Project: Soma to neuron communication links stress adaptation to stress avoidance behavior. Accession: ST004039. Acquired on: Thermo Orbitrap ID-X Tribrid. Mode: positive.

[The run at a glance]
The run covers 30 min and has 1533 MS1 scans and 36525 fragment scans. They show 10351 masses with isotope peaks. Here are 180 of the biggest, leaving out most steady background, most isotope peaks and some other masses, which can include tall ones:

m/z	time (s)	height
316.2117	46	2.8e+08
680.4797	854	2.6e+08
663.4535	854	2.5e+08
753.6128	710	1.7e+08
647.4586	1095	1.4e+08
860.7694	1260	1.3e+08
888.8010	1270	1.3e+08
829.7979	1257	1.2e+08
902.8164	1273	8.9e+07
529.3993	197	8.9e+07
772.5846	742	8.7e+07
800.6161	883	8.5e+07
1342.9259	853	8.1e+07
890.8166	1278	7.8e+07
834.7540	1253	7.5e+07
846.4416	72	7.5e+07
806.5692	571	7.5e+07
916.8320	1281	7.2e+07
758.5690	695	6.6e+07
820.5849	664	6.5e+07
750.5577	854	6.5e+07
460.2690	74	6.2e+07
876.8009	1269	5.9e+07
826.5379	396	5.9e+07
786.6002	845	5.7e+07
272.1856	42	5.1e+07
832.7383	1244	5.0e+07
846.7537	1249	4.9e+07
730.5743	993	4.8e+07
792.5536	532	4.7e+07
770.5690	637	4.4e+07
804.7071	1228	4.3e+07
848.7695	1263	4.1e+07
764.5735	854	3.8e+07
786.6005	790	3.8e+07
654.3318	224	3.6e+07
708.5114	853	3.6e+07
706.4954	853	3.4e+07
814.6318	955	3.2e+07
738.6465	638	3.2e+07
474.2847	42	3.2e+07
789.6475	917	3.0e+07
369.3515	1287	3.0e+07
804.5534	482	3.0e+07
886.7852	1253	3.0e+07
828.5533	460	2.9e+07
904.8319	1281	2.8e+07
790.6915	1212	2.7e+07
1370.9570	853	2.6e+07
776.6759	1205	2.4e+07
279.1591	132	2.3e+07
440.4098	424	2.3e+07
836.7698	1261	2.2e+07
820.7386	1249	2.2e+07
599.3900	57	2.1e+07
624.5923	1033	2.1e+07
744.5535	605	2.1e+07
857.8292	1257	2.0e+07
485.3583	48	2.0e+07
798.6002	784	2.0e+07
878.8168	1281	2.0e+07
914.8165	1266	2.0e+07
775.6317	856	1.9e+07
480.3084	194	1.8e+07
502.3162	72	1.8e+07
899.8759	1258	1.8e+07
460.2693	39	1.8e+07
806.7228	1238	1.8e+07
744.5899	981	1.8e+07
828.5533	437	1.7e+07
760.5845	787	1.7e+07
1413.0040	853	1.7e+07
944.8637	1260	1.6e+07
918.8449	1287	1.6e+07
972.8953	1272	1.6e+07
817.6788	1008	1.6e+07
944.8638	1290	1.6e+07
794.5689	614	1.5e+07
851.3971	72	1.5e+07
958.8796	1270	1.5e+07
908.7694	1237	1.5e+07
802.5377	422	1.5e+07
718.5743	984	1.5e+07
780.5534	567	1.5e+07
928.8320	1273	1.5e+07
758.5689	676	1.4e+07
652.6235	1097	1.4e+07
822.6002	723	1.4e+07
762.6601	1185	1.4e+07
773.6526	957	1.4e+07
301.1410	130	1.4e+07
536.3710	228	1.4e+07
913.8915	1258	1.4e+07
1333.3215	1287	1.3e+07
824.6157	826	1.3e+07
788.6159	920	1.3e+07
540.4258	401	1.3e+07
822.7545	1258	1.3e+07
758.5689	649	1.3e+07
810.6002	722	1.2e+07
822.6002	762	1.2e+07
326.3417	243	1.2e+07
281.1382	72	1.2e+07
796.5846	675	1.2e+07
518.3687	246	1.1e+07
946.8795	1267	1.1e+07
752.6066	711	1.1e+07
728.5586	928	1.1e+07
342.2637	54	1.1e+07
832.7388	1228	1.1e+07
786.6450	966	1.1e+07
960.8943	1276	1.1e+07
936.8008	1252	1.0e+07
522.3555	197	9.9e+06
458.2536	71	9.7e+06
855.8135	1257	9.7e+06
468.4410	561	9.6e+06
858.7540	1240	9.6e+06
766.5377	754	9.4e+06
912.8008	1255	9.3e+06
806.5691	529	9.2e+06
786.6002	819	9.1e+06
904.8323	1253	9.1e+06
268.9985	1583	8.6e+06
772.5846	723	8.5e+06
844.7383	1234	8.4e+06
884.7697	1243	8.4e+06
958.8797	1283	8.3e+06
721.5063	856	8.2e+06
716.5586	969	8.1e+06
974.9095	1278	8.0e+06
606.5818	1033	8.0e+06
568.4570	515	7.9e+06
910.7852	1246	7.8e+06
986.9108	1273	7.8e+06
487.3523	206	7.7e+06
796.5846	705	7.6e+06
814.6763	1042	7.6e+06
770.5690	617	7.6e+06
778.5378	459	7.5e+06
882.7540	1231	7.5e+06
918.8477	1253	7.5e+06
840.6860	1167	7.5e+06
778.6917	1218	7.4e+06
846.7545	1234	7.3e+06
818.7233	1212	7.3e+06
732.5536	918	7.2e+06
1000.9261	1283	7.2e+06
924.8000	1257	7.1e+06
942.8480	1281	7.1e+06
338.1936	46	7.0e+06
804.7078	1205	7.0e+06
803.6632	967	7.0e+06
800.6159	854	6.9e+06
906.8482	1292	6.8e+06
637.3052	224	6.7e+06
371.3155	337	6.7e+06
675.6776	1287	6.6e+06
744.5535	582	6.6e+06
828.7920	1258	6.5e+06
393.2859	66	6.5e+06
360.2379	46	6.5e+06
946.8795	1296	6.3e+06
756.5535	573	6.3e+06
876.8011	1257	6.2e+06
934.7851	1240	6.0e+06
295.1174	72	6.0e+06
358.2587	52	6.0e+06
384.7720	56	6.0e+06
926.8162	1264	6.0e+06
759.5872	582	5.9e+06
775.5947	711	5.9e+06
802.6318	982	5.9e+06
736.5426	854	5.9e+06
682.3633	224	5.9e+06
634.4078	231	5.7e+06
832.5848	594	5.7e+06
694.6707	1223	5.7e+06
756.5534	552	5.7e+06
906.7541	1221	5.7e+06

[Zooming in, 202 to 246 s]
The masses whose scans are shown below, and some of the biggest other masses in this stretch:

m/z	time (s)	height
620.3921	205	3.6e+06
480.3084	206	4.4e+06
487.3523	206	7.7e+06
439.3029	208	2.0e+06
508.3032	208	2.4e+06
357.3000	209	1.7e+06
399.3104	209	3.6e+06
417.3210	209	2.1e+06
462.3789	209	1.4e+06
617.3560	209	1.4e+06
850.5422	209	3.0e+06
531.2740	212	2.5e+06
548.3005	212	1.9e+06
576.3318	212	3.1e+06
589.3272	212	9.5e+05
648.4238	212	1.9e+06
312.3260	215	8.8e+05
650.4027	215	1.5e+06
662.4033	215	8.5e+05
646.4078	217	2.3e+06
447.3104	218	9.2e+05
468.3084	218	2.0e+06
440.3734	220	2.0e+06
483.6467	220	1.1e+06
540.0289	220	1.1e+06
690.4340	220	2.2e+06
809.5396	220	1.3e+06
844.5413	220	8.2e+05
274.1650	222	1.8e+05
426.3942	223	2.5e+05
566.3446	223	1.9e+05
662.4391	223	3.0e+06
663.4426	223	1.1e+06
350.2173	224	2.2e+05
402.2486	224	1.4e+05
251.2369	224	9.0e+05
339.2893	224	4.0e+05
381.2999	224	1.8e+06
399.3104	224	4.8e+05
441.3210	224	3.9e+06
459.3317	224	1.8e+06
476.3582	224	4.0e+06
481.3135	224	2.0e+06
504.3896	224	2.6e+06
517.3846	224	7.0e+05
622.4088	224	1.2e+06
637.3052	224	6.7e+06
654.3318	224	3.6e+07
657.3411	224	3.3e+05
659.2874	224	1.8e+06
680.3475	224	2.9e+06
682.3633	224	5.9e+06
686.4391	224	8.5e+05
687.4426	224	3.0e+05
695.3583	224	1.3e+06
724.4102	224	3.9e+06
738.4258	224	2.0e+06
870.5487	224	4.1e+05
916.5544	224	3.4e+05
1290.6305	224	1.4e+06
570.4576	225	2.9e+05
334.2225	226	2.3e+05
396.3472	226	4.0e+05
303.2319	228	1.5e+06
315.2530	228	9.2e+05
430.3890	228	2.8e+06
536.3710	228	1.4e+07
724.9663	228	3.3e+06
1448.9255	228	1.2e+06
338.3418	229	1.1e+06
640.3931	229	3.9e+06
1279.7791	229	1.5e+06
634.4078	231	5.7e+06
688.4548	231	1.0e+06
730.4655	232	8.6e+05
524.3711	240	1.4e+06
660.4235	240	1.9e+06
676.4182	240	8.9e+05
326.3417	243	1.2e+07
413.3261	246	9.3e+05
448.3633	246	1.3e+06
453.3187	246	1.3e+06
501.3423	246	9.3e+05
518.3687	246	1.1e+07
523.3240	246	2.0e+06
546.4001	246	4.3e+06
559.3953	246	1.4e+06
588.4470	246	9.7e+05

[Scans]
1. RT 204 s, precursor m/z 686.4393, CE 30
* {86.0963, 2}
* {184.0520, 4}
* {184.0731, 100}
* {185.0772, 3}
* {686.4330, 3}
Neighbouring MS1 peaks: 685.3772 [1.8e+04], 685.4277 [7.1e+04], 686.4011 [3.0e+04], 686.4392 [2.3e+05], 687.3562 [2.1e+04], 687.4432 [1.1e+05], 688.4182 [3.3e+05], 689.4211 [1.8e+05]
Likely the lipid PS O-30:4 (C36H64NO9P, [M+H]+). Estimated probability 0.85.
Fragment ions:
184.0731 = C5H15NO4P+
686.4330 = precursor

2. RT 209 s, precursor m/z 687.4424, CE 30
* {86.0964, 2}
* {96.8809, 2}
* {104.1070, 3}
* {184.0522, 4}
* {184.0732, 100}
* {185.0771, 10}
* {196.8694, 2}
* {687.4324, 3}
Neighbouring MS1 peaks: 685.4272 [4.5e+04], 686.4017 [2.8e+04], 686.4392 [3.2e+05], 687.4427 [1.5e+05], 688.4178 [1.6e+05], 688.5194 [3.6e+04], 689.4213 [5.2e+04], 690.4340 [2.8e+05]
Likely the lipid PS O-30:4 (C36H64NO9P, [M+H]+). What was isolated is the M+1 isotope of that ion. Estimated probability 0.79.

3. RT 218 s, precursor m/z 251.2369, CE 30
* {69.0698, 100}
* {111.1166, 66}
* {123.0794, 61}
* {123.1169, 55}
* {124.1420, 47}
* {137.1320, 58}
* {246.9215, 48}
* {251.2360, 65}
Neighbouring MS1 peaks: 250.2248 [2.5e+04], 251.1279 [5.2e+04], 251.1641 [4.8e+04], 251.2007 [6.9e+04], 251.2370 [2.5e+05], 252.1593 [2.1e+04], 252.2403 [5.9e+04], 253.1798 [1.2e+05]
Composition C17H31O+; not identified further. Estimated probability 0.99.
Fragment ions:
69.0698 = C5H9+ (C12H22O lost)
111.1166 = C8H15+ (C9H16O lost)
123.0794 = C8H11O+ (C9H20 lost)
123.1169 = C9H15+ (C8H16O lost)
137.1320 = C10H17+ (C7H14O lost)
251.2360 = precursor

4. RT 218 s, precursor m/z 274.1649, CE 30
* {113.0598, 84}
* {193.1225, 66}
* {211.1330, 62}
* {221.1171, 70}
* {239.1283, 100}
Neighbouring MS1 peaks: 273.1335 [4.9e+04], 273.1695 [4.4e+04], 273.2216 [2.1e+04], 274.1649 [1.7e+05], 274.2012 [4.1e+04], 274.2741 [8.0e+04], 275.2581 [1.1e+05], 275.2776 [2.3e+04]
Composition C13H24NO5+; not identified further. Estimated probability 0.97.
Fragment ions:
113.0598 = C6H9O2+ (C7H15NO3 lost)
193.1225 = C12H17O2+
211.1330 = C12H19O3+ (CH5NO2 lost)
221.1171 = C13H17O3+ (2 H2O + NH3 lost)
239.1283 = C13H19O4+ (H2O + NH3 lost)

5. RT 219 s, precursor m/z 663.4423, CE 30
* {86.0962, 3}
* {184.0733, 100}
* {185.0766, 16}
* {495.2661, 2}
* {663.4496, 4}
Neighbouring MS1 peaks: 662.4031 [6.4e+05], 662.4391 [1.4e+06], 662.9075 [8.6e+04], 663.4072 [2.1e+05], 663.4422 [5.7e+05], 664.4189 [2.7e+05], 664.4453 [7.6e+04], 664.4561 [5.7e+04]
A weak lead: PS O-28:2, C34H64NO9P, [M+H]+. What was isolated is the M+1 isotope of that ion. Estimated probability 0.69.

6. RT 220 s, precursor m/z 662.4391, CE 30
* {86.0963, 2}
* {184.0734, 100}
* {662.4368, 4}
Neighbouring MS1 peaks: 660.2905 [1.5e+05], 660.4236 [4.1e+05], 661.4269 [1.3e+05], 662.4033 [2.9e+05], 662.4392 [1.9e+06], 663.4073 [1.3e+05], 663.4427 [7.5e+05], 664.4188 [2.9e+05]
Likely the lipid PS O-28:2 (C34H64NO9P, [M+H]+). Estimated probability 0.74.
Fragment ions:
184.0734 = C5H15NO4P+
662.4368 = precursor

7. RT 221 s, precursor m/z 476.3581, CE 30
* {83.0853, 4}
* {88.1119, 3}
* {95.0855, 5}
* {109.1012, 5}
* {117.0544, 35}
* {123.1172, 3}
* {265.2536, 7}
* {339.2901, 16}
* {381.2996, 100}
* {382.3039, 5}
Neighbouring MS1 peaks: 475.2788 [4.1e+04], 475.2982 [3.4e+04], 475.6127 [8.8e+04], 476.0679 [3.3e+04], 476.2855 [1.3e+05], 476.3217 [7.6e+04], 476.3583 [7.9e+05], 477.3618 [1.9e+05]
Likely formula C25H46O7 ([M+NH4]+, ion C25H50NO7+). Estimated probability 0.98.
Chance of each structure for C25H46O7 [M+NH4]+:
CCCCCCCCCCCCCCCC(CC(=O)OC(CO)COC(C)=O)OC(C)=O (0.09)
something else (0.91)
Fragment ions:
95.0855 = C7H11+
109.1012 = C8H13+
117.0544 = C5H9O3+
381.2996 = C23H41O4+

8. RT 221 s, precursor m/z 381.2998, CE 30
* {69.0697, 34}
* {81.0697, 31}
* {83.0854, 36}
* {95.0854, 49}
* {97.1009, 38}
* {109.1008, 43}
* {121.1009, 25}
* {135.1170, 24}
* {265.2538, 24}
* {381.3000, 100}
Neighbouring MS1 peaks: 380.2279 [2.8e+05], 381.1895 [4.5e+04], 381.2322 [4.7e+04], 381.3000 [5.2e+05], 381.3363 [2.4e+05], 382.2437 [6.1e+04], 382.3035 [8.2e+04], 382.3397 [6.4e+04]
Composition C23H41O4+; not identified further. Estimated probability 1.00. Class: Glycerolipids.
Fragment ions:
69.0697 = C5H9+
81.0697 = C6H9+
83.0854 = C6H11+
95.0854 = C7H11+
97.1009 = C7H13+
109.1008 = C8H13+
121.1009 = C9H13+
135.1170 = C10H15+
381.3000 = precursor

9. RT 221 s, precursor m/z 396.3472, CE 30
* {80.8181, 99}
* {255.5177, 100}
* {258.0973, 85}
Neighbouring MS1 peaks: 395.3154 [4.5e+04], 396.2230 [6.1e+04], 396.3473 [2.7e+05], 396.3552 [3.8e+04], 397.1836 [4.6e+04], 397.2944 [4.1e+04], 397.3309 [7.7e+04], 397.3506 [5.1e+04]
Best ion formula, uncertain: C24H46NO3+. This scan alone may not settle the call. Some main peaks are unassigned, so the spectrum may be mixed.

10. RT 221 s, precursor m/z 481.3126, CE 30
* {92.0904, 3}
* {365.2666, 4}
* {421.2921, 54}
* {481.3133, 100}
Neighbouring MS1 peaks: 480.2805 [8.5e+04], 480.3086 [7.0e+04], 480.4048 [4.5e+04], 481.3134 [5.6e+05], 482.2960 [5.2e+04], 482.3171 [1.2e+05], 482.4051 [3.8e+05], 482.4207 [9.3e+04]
Appears at about the same time as scan 7, and the two masses fit one molecule, C25H46O7, as [M+NH4]+ there and [M+Na]+ here. That would make the ion C25H46NaO7+.
Fragment ions:
365.2666 = C20H38NaO4+ (C5H8O3 lost)
421.2921 = C23H42NaO5+ (C2H4O2 lost)
481.3133 = precursor

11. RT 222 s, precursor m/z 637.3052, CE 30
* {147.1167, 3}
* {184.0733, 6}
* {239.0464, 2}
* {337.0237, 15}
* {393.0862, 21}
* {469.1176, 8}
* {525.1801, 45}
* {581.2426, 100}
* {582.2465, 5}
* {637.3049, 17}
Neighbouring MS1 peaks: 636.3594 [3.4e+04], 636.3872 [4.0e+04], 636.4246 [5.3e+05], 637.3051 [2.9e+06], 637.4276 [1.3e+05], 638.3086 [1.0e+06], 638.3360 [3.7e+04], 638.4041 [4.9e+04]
Best ion formula, uncertain: C33H51O8P2+. Estimated probability 0.58.
Chance of each structure for C33H50O8P2 [M+H]+:
CC(C)(C)c1ccc(OP2(=O)OCC3(CO2)COP(=O)(Oc2ccc(C(C)(C)C)cc2C(C)(C)C)OC3)c(C(C)(C)C)c1 (0.47)
something else (0.53)
Fragment ions:
337.0237 = C11H15O8P2+
393.0862 = C15H23O8P2+
469.1176 = C21H27O8P2+ (C12H24 lost)
525.1801 = C25H35O8P2+ (C8H16 lost)
581.2426 = C29H43O8P2+ (C4H8 lost)
637.3049 = precursor

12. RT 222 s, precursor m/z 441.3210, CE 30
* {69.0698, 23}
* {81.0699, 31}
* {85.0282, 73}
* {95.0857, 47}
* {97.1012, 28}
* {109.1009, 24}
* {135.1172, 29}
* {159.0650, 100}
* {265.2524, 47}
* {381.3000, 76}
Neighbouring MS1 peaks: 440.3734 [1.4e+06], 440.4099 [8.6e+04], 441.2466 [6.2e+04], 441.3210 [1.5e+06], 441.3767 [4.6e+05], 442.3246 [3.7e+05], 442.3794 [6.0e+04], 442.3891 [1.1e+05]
Likely formula C25H44O6 ([M+H]+, ion C25H45O6+). Estimated probability 0.94. Class: Glycerolipids.
Fragment ions:
69.0698 = C5H9+
81.0699 = C6H9+
85.0282 = C4H5O2+
95.0857 = C7H11+
97.1012 = C7H13+
109.1009 = C8H13+
135.1172 = C10H15+
159.0650 = C7H11O4+
265.2524 = C18H33O+ (C7H12O5 lost)
381.3000 = C23H41O4+ (C2H4O2 lost)

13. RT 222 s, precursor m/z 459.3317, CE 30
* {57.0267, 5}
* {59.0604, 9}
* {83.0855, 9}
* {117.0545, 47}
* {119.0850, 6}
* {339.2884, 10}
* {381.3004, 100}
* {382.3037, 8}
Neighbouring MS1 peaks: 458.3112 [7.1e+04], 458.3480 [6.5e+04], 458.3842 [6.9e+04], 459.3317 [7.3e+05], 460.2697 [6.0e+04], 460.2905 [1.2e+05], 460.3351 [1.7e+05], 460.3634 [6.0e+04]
Elutes with scan 7, and the two masses fit one molecule, C25H46O7, as [M+NH4]+ there and [M+H]+ here. So this ion is probably C25H47O7+.
Chance of each structure for C25H46O7 [M+H]+:
CCCCCCCCCCCCCCCC(CC(=O)OC(CO)COC(C)=O)OC(C)=O (0.14)
something else (0.86)
Fragment ions:
83.0855 = C6H11+
117.0545 = C5H9O3+
119.0850 = C9H11+
339.2884 = C21H39O3+ (C4H8O4 lost)
381.3004 = C23H41O4+ (C2H6O3 lost)

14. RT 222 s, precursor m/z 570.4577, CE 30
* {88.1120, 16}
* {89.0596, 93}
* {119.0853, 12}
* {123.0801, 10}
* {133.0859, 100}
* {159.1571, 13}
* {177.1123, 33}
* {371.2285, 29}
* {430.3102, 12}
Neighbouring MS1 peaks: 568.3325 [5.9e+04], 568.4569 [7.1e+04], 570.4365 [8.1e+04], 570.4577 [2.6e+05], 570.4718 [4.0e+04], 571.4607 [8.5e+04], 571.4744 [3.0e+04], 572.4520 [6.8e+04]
Likely formula C29H60O9 ([M+NH4]+, ion C29H64NO9+). Estimated probability 0.93. Class: Organooxygen compounds.
Chance of each structure for C29H60O9 [M+NH4]+:
CCCCCCCCCCCC(C)OCCOCCOCCOCCOCCOCCOCCOCCO (0.26)
CCCCCCCCCCCCCOCCOCCOCCOCCOCCOCCOCCOCCO (0.14)
CCCCCCCCCCC(CC)OCCOCCOCCOCCOCCOCCOCCOCCO (in silico) (0.04)
CCCCCCC(CCCCCC)OCCOCCOCCOCCOCCOCCOCCOCCO (in silico) (0.03)
something else (0.53)
Fragment ions:
89.0596 = C4H9O2+
119.0853 = C9H11+
123.0801 = C8H11O+
133.0859 = C6H13O3+
177.1123 = C8H17O4+

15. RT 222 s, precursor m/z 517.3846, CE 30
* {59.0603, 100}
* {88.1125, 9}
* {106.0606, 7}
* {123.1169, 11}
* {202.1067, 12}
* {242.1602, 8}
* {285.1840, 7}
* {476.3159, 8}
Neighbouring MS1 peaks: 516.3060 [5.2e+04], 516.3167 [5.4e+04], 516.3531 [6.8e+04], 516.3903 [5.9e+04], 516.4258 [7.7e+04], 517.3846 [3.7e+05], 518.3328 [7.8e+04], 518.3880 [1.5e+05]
Composition C27H53N2O7+; not identified further. Another ion of the same compound would help confirm this. Estimated probability 0.97.
Fragment ions:
59.0603 = C2H7N2+
88.1125 = C5H14N+
123.1169 = C9H15+
202.1067 = C9H16NO4+

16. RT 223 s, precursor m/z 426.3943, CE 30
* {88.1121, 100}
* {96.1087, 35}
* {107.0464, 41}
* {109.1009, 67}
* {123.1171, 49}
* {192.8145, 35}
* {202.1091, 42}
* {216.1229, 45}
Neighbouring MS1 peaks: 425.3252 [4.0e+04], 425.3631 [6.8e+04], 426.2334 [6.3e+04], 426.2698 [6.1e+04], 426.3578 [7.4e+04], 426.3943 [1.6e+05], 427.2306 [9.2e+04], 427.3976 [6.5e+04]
Best ion formula, uncertain: C26H52NO3+. This scan alone may not settle the call. Estimated probability 0.87. The spectrum may be mixed.
Fragment ions:
88.1121 = C5H14N+
109.1009 = C8H13+
123.1171 = C9H15+

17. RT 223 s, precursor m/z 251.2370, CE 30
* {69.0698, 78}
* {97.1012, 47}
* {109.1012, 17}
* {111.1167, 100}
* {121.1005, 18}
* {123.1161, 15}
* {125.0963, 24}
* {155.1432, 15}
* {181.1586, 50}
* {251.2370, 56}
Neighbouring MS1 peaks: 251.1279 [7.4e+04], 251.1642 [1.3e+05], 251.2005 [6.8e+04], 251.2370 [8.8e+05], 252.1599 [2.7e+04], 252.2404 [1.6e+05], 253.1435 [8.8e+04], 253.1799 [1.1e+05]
Composition C17H31O+; not identified further. Estimated probability 0.96.
Fragment ions:
69.0698 = C5H9+ (C12H22O lost)
97.1012 = C7H13+ (C10H18O lost)
109.1012 = C8H13+ (C9H18O lost)
111.1167 = C8H15+ (C9H16O lost)
121.1005 = C9H13+ (C8H18O lost)
123.1161 = C9H15+ (C8H16O lost)
125.0963 = C8H13O+ (C9H18 lost)
155.1432 = C10H19O+ (C7H12 lost)
181.1586 = C12H21O+ (C5H10 lost)
251.2370 = precursor

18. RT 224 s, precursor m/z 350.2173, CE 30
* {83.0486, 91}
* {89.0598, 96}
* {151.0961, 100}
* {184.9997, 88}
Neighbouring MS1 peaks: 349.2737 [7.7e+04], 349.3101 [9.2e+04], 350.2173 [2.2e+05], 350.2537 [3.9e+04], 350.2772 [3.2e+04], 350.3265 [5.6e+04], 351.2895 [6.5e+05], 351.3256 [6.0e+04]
Best ion formula, uncertain: C16H32NO7+. Estimated probability 0.54.
Fragment ions:
83.0486 = C5H7O+
89.0598 = C4H9O2+
151.0961 = C6H15O4+ (C10H17NO3 lost)

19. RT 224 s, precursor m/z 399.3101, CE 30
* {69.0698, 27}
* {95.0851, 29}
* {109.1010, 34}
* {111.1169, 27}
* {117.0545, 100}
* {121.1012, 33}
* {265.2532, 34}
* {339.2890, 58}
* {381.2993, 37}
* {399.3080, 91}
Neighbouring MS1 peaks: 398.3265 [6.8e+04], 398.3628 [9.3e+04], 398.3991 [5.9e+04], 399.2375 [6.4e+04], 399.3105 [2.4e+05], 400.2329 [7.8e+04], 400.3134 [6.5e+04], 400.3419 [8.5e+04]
Best ion formula, uncertain: C23H43O5+.
Fragment ions:
69.0698 = C5H9+
95.0851 = C7H11+
109.1010 = C8H13+
111.1169 = C8H15+
117.0545 = C5H9O3+
121.1012 = C9H13+
265.2532 = C18H33O+ (C5H10O4 lost)
339.2890 = C21H39O3+ (C2H4O2 lost)
381.2993 = C23H41O4+ (H2O lost)
399.3080 = precursor

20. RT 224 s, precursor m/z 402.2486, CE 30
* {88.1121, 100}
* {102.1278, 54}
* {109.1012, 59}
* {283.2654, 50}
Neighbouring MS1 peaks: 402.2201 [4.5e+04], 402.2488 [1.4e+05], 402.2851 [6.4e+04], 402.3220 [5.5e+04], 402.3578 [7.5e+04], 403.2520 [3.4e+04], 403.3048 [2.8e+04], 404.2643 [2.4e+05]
Best ion formula, uncertain: C20H36NO7+. This scan alone may not settle the call. Estimated probability 0.79. The spectrum may be mixed.
Fragment ions:
88.1121 = C5H14N+
102.1278 = C6H16N+
109.1012 = C8H13+

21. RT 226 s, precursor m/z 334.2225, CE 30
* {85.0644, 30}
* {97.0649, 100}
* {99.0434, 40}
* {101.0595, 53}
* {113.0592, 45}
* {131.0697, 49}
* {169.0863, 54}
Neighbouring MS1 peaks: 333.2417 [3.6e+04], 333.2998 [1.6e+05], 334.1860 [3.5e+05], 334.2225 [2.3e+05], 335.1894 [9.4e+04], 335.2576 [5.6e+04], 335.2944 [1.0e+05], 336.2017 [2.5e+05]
Composition C16H32NO6+; not identified further. Estimated probability 0.95.
Fragment ions:
85.0644 = C5H9O+
97.0649 = C6H9O+
99.0434 = C5H7O2+
101.0595 = C5H9O2+
113.0592 = C6H9O2+
131.0697 = C6H11O3+
169.0863 = C9H13O3+

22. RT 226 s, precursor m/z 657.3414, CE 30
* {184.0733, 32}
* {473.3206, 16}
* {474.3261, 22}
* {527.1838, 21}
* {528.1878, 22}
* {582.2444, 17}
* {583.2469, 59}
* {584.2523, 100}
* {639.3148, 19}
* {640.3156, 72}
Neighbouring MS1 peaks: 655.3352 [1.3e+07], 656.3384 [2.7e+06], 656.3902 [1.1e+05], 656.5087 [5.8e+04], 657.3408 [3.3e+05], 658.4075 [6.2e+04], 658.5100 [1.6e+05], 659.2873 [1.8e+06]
Ranked ion formulas (unconfirmed): C41H45N4O4+, score 0.09.

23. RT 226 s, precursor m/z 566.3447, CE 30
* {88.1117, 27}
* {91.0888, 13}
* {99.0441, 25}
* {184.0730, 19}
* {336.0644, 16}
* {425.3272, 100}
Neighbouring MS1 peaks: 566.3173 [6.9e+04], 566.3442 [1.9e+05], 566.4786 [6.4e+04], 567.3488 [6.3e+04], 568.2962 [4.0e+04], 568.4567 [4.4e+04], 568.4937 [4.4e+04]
Ranked ion formulas (unconfirmed): C32H49NNaO6+, score 0.09. Fragments with one fitting formula: 99.0441 C5H7O2+, 88.1117 C5H14N+.

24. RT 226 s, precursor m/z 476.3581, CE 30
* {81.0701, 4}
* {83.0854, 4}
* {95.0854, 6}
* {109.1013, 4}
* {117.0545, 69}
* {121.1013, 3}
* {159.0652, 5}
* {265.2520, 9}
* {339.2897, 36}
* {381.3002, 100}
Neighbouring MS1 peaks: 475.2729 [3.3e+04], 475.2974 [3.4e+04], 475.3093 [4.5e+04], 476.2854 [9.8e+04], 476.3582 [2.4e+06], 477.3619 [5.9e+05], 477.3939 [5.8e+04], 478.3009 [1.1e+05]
Likely formula C25H46O7 ([M+NH4]+, ion C25H50NO7+). Estimated probability 0.99.
Chance of each structure for C25H46O7 [M+NH4]+:
CCCCCCCCCCCCCCCC(CC(=O)OC(CO)COC(C)=O)OC(C)=O (0.09)
something else (0.91)
Fragment ions:
95.0854 = C7H11+
109.1013 = C8H13+
117.0545 = C5H9O3+
159.0652 = C7H11O4+
265.2520 = C18H33O+
339.2897 = C21H39O3+ (C4H11NO4 lost)
381.3002 = C23H41O4+

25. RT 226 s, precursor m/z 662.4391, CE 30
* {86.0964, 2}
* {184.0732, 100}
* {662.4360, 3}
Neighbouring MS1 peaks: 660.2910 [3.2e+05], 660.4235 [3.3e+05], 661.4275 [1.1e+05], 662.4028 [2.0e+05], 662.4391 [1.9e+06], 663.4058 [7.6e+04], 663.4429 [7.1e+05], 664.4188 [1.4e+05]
Likely the lipid PS O-28:2 (C34H64NO9P, [M+H]+). Estimated probability 0.74.
Fragment ions:
184.0732 = C5H15NO4P+
662.4360 = precursor

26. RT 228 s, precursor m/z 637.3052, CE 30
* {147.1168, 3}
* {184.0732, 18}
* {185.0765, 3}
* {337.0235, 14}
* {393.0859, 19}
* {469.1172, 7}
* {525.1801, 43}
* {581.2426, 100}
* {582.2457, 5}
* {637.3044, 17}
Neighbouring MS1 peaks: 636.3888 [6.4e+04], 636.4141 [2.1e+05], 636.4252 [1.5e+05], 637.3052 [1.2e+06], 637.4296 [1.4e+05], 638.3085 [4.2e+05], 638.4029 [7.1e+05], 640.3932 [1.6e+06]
Likely formula C33H50O8P2 ([M+H]+, ion C33H51O8P2+). Another ion of the same compound would help confirm this. Estimated probability 0.75.
Fragment ions:
337.0235 = C11H15O8P2+
393.0859 = C15H23O8P2+
469.1172 = C21H27O8P2+ (C12H24 lost)
525.1801 = C25H35O8P2+ (C8H16 lost)
581.2426 = C29H43O8P2+ (C4H8 lost)
637.3044 = precursor

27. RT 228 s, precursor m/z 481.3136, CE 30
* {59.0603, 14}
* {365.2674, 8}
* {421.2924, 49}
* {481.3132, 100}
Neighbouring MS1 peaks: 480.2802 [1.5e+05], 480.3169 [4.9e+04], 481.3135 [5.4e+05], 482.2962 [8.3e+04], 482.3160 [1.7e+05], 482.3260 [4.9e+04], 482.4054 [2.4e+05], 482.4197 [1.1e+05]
Appears at about the same time as scan 7, and together they fit one molecule, C25H46O7, as [M+NH4]+ there and [M+Na]+ here. The ion is then C25H46NaO7+.
Fragment ions:
365.2674 = C22H37O4+
421.2924 = C23H42NaO5+ (C2H4O2 lost)
481.3132 = precursor

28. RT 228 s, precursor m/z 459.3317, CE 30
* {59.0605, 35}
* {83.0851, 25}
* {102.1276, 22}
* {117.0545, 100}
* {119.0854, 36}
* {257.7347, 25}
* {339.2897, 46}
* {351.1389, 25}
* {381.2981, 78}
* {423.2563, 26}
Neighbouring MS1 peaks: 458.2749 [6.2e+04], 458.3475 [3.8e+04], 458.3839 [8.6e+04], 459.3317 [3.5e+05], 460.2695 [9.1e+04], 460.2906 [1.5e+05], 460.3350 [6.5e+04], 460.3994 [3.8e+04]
Comes out with scan 7, and together they fit one molecule, C25H46O7, as [M+NH4]+ there and [M+H]+ here. The ion is then C25H47O7+.

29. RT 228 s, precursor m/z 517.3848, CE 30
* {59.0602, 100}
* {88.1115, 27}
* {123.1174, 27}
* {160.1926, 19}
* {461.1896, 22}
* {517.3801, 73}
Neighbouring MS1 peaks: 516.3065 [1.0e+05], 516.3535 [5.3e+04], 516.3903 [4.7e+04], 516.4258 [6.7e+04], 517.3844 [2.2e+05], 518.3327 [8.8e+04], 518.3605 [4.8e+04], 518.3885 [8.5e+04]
Ranked ion formulas (unconfirmed): C27H53N2O7+, score 0.09. Fragments with one fitting formula: 88.1115 C5H14N+, 59.0602 C2H7N2+.

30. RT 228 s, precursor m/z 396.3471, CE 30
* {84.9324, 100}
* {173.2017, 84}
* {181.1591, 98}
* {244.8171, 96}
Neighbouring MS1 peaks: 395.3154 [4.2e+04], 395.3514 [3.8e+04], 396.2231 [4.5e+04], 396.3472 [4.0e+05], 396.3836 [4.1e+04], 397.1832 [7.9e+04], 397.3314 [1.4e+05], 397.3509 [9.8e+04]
Best ion formula, uncertain: C24H46NO3+. Some main peaks are unassigned, so the spectrum may be mixed.

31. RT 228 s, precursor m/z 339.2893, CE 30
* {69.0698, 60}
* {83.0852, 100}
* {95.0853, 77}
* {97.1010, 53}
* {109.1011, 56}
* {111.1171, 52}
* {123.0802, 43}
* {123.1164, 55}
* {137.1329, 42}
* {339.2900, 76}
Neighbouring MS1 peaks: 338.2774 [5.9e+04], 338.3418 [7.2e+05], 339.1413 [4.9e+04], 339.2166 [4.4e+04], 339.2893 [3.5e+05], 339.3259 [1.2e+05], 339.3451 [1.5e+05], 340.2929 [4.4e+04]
Best ion formula, uncertain: C21H39O3+. May be an in-source fragment. Estimated probability 0.84. The spectrum may be mixed.
Fragment ions:
69.0698 = C5H9+
83.0852 = C6H11+
95.0853 = C7H11+
97.1010 = C7H13+
109.1011 = C8H13+
111.1171 = C8H15+
123.0802 = C8H11O+
123.1164 = C9H15+
137.1329 = C10H17+
339.2900 = precursor

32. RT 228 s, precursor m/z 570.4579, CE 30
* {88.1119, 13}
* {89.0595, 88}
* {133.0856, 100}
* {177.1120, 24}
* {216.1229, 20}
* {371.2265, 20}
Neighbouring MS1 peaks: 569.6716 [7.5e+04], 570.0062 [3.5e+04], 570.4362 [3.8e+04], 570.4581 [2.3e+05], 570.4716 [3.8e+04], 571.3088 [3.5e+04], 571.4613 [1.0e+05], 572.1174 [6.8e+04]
Composition C29H64NO9+; not identified further. Estimated probability 0.97. Class: Organooxygen compounds.
Fragment ions:
89.0595 = C4H9O2+
133.0856 = C6H13O3+
177.1120 = C8H17O4+
216.1229 = C10H18NO4+
371.2265 = C16H35O9+ (C13H29N lost)

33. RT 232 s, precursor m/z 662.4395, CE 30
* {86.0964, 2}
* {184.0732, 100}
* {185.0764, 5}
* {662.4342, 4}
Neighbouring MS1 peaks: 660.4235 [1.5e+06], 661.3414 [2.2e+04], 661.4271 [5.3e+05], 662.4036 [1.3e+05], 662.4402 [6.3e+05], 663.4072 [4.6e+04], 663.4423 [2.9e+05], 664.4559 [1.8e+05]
Likely the lipid PS O-28:2 (C34H64NO9P, [M+H]+). Estimated probability 0.74.
Fragment ions:
184.0732 = C5H15NO4P+
662.4342 = precursor

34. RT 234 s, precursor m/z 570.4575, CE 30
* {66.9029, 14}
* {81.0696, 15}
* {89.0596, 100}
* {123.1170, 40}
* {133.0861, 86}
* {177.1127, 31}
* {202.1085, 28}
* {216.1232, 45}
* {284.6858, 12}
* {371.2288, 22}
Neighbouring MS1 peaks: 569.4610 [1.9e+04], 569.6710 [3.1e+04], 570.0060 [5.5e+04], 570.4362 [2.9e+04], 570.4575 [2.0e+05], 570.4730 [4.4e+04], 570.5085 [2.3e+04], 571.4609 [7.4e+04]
Composition C29H64NO9+; not identified further. Estimated probability 0.95. Class: Organooxygen compounds. This scan alone may not settle the call.
Fragment ions:
81.0696 = C6H9+
89.0596 = C4H9O2+
123.1170 = C9H15+
133.0861 = C6H13O3+
177.1127 = C8H17O4+
216.1232 = C10H18NO4+

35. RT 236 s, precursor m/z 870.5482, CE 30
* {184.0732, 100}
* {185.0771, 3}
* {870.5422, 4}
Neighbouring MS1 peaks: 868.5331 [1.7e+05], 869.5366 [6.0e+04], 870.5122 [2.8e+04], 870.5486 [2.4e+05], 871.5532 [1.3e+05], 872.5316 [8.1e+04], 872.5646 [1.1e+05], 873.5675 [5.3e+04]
Best ion formula, uncertain: C46H81NO12P+. Estimated probability 0.82.
Chance of each structure for C46H81NO12P [M+H]+:
CCCCCC(O)C=CC1C(=O)CC(O)C1CCCCCCC(=O)OCC(COP(=O)(O)OCC[N+](C)(C)C)OC(=O)CCCCCCCCc1oc(CCC)c(C)c1C (0.06)
CCCCCC(O)C=CC1C(=O)CC(O)C1CCCCCCC(=O)OC(COC(=O)CCCCCCCCc1oc(CCC)c(C)c1C)COP(=O)(O)OCC[N+](C)(C)C (0.06)
something else (0.88)
Fragment ions:
184.0732 = C5H15NO4P+
870.5422 = precursor

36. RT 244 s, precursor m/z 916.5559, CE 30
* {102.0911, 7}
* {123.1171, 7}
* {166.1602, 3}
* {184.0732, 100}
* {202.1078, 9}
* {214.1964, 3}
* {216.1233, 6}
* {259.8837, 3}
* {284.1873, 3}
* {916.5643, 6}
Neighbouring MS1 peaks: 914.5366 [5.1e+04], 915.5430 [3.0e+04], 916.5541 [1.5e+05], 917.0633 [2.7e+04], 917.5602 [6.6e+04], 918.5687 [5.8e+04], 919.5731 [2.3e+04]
Fragments with one fitting formula: 123.1171 C9H15+, 102.0911 C5H12NO+.

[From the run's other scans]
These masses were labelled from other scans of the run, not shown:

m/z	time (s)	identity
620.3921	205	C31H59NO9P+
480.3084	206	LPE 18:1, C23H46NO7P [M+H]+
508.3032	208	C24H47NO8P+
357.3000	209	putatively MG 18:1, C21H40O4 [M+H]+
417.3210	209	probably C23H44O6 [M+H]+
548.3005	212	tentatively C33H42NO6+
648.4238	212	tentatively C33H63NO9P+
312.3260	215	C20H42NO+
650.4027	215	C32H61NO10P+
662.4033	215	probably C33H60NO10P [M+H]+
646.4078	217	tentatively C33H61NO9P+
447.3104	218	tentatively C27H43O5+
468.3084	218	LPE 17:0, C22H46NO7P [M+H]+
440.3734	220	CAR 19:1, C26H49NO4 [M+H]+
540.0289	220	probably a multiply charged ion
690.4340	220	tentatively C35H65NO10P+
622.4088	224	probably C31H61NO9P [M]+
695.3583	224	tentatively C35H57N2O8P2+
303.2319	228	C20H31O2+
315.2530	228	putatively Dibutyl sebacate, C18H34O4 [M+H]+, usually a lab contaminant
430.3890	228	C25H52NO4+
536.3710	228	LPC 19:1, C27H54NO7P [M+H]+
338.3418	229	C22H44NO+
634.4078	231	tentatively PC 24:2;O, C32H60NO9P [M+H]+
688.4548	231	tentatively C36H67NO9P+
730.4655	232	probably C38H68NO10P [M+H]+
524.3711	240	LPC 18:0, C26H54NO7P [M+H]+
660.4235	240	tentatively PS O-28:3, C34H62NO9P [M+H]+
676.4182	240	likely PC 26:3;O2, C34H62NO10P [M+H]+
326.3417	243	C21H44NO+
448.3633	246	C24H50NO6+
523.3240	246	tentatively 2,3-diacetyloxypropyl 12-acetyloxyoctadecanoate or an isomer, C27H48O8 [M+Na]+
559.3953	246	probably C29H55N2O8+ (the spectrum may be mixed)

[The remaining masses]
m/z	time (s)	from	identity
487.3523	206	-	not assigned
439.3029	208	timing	probably [M+Na]+ of the molecule that gives 417.3210 (C23H44O6)
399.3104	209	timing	probably [M+H-H2O]+ of the molecule that gives 417.3210 (C23H44O6)
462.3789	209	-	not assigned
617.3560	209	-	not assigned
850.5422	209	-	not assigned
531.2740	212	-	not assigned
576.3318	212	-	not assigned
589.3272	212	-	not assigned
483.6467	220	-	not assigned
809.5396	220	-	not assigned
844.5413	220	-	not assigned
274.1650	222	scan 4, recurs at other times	C13H24NO5+ (perhaps background, or a peak's tail)
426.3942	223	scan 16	tentatively C26H52NO3+ (the spectrum may be mixed)
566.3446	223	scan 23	not assigned
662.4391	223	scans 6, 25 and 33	likely PS O-28:2, C34H64NO9P [M+H]+
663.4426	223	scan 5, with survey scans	probably an isotope peak of 662.4391
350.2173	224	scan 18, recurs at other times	tentatively C16H32NO7+ (perhaps background, or a peak's tail)
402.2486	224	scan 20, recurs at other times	tentatively C20H36NO7+ (the spectrum may be mixed) (perhaps background, or a peak's tail)
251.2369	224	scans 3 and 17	C17H31O+
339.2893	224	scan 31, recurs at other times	tentatively C21H39O3+ (the spectrum may be mixed) (perhaps background, or a peak's tail)
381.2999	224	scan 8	C23H41O4+
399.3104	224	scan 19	tentatively C23H43O5+
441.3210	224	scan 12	probably C25H44O6 [M+H]+
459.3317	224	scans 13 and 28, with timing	probably [M+H]+ of the molecule that gives 476.3582 (C25H46O7)
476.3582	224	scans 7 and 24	probably C25H46O7 [M+NH4]+
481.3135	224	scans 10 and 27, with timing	probably [M+Na]+ of the molecule that gives 476.3582 (C25H46O7)
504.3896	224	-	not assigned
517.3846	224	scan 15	probably C27H53N2O7+
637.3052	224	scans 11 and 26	probably C33H50O8P2 [M+H]+
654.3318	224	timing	probably [M+NH4]+ of the molecule that gives 637.3052 (C33H50O8P2)
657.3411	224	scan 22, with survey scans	probably an isotope peak of 654.3318
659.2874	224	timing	probably [M+Na]+ of the molecule that gives 637.3052 (C33H50O8P2)
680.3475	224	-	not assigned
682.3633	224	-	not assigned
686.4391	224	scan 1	likely PS O-30:4, C36H64NO9P [M+H]+
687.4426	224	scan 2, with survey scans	probably an isotope peak of 686.4391
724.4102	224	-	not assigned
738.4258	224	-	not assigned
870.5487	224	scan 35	tentatively C46H81NO12P+
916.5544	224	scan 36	not assigned
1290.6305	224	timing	probably [2M+NH4]+ of the molecule that gives 637.3052 (C33H50O8P2)
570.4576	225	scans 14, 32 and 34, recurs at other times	probably C29H60O9 [M+NH4]+ (perhaps background, or a peak's tail)
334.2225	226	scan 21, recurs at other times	C16H32NO6+ (perhaps background, or a peak's tail)
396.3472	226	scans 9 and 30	tentatively C24H46NO3+ (the spectrum may be mixed)
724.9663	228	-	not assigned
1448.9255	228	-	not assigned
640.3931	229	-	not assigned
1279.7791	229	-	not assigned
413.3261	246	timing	probably [M+H-H2O]+ of the molecule that gives 448.3633 (C24H46O6)
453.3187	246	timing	probably [M+Na]+ of the molecule that gives 448.3633 (C24H46O6)
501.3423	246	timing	probably [M+H]+ of the molecule that gives 523.3240 (C27H48O8)
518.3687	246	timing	probably [M+NH4]+ of the molecule that gives 523.3240 (C27H48O8)
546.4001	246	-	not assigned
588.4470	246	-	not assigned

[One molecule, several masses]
- At 209 s, 3 masses probably come from one molecule, C23H44O6: 417.3210 [M+H]+, 439.3029 [M+Na]+ and 399.3104 [M+H-H2O]+.
- At 224 s, 4 masses probably come from one molecule, C33H50O8P2: 637.3052 [M+H]+, 659.2874 [M+Na]+, 654.3318 [M+NH4]+ and 1290.6305 [2M+NH4]+.
- At 224 s, 3 masses probably come from one molecule, C25H46O7: 476.3582 [M+NH4]+, 459.3317 [M+H]+ and 481.3135 [M+Na]+.
- At 246 s, 3 masses probably come from one molecule, tentatively 2,3-diacetyloxypropyl 12-acetyloxyoctadecanoate or an isomer (C27H48O8): 523.3240 [M+Na]+, 501.3423 [M+H]+ and 518.3687 [M+NH4]+.
- At 246 s, 3 masses probably come from one molecule, C24H46O6: 448.3633 [M+NH4]+, 453.3187 [M+Na]+ and 413.3261 [M+H-H2O]+.